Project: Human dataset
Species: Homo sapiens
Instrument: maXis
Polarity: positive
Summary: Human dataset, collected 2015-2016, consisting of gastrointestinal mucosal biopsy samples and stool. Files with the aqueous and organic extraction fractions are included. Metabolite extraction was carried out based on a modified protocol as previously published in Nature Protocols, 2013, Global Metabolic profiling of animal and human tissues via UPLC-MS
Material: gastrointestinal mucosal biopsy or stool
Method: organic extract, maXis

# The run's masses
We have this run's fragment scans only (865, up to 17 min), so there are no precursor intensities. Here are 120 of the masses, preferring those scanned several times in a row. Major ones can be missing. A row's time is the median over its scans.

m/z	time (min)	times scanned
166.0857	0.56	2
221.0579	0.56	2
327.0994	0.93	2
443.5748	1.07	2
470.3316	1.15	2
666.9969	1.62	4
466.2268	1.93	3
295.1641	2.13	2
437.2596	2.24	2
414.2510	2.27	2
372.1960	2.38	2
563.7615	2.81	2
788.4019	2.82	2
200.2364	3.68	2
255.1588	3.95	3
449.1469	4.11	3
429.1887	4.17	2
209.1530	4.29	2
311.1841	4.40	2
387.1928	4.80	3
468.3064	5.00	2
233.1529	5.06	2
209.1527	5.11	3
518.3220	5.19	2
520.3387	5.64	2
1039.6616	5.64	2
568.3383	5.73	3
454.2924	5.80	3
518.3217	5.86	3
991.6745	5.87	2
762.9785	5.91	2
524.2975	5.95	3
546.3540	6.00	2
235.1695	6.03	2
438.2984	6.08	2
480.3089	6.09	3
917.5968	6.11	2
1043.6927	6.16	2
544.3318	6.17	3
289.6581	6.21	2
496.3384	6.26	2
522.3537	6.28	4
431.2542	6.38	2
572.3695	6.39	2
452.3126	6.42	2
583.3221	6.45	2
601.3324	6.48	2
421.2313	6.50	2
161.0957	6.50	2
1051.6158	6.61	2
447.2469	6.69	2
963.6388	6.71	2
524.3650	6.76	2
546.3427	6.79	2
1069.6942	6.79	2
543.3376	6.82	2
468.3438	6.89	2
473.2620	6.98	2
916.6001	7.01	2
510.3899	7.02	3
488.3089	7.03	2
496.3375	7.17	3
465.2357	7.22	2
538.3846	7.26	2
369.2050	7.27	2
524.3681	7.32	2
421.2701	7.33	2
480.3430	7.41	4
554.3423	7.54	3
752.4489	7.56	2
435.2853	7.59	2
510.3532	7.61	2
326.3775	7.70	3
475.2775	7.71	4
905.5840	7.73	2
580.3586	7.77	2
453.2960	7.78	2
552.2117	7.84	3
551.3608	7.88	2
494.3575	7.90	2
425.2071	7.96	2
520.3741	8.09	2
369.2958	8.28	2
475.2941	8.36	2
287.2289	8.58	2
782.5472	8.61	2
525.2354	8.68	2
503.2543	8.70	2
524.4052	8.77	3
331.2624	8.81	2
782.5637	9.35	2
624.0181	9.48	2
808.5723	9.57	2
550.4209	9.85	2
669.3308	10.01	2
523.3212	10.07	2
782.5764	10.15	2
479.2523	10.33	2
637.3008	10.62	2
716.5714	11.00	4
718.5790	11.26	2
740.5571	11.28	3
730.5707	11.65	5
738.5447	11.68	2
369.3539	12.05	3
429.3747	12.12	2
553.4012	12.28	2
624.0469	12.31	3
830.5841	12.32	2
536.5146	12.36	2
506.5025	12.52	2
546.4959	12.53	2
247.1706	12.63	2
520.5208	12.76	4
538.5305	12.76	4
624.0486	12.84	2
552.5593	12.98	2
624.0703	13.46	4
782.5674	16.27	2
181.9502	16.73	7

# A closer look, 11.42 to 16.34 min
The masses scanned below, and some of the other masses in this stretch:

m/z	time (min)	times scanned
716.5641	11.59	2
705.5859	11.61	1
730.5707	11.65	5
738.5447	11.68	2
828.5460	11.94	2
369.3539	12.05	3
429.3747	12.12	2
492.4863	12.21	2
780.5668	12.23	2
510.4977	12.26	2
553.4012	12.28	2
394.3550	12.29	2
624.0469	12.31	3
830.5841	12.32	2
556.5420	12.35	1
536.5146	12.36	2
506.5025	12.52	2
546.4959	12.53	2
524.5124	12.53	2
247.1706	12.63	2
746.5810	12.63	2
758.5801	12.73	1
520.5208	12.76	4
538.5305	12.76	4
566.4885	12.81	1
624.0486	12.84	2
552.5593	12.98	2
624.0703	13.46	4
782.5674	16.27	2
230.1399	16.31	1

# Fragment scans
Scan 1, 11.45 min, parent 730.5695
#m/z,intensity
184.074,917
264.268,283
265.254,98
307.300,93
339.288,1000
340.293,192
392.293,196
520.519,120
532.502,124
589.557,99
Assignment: Ion formula C41H81NO7P+; adduct and structure open. (p = 0.97).
Assigned peaks:
264.268 C18H34N+
307.300 C21H39O+
339.288 C21H39O3+

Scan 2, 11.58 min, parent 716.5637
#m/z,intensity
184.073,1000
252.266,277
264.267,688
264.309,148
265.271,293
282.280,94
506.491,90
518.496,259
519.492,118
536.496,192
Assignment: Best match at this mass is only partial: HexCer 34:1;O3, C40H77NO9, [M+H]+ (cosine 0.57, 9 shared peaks). No formula scored well.

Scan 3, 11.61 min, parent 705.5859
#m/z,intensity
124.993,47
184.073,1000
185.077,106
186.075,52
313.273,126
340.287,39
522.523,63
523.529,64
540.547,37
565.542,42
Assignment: Level 3: SM 34:0;O2 | C39H81N2O6P | [M+H]+.
Assigned peaks:
184.073 C5H15NO4P+
313.273 C19H37O3+
522.523 C34H68NO2+

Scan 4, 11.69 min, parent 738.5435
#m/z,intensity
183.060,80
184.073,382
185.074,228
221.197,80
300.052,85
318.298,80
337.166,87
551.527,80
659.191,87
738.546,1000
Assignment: Lipid: PC O-34:5 (C42H76NO7P, [M+H]+).
Assigned peaks:
184.073 C5H15NO4P+
318.298 C18H40NO3+
337.166 C21H23NO3+•
738.546 C42H77NO7P+ (precursor)

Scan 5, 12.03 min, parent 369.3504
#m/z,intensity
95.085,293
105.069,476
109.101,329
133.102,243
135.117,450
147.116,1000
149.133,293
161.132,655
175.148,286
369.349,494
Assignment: Ion formula C27H45+; adduct and structure open. (p = 1.00).
Assigned peaks:
95.085 C7H11+
105.069 C8H9+
109.101 C8H13+
135.117 C10H15+
147.116 C11H15+
161.132 C12H17+
175.148 C13H19+
369.349 C27H45+ (precursor)

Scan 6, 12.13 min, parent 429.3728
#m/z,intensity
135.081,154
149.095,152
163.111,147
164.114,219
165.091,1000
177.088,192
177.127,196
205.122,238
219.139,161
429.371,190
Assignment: Ion formula C29H49O2+; adduct and structure open. (p = 0.94).
Assigned peaks:
149.095 C10H13O+
163.111 C11H15O+
165.091 C10H13O2+
177.127 C12H17O+
205.122 C13H17O2+
429.371 C29H49O2+ (precursor)

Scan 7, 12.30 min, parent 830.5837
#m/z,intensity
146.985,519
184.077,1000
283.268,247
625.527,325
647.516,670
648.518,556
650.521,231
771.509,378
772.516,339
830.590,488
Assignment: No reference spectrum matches. No formula scored well. Neutral losses: C3H9N to 771.509, C6H12O6 to 650.521.

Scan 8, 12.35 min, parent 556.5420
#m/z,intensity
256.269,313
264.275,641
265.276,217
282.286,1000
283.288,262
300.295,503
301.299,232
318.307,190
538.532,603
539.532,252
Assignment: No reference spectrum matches. No formula scored well. Neutral losses: H2O to 538.532.

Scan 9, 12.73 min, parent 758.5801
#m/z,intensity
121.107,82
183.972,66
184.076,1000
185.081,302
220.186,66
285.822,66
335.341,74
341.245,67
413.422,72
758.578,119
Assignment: Tentatively the lipid SM 36:4;O3 (C41H77N2O7P, [M+NH4]+). (p = 0.56).
Assigned peaks:
335.341 C22H43N2+
758.578 C41H81N3O7P+ (precursor)

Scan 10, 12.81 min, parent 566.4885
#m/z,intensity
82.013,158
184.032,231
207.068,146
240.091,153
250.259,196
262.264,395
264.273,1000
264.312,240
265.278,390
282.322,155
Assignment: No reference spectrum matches. No formula scored well.

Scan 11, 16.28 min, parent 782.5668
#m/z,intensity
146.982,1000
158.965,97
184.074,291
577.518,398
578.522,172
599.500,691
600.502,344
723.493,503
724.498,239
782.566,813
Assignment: Ion C42H82NNaO8P+, likely [M+Na]+ of C42H82NO8P; structure open. (p = 0.94). Class: Glycerophospholipids.
Assigned peaks:
146.982 C2H5NaO4P+
577.518 C37H69O4+
723.493 C39H73NaO8P+ (C3H9N lost)
782.566 C42H82NNaO8P+ (precursor)

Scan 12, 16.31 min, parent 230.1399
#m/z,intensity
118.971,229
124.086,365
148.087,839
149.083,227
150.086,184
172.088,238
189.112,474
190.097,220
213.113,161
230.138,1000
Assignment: Ion formula C12H16N5+; adduct and structure open. A better scan would help confirm this.

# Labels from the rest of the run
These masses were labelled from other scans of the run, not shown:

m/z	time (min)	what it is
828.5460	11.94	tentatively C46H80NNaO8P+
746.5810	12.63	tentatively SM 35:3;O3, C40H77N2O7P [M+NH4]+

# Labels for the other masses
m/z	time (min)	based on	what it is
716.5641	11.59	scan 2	unknown
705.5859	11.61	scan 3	SM 34:0;O2, C39H81N2O6P [M+H]+
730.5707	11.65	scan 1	C41H81NO7P+
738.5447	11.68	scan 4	PC O-34:5, C42H76NO7P [M+H]+
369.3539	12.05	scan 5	C27H45+
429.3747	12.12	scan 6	C29H49O2+
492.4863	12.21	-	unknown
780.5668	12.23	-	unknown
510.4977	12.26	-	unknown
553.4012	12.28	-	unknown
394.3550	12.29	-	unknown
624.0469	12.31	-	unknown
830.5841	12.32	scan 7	unknown
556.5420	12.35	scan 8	unknown
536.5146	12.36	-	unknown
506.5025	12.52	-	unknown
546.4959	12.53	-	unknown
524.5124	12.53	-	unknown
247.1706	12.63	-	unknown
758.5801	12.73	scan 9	tentatively SM 36:4;O3, C41H77N2O7P [M+NH4]+
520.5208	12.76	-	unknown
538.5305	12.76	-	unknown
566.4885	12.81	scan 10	unknown
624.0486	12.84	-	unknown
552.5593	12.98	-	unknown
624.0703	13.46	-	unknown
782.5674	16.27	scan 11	probably C42H82NO8P [M+Na]+
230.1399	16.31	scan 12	probably C12H16N5+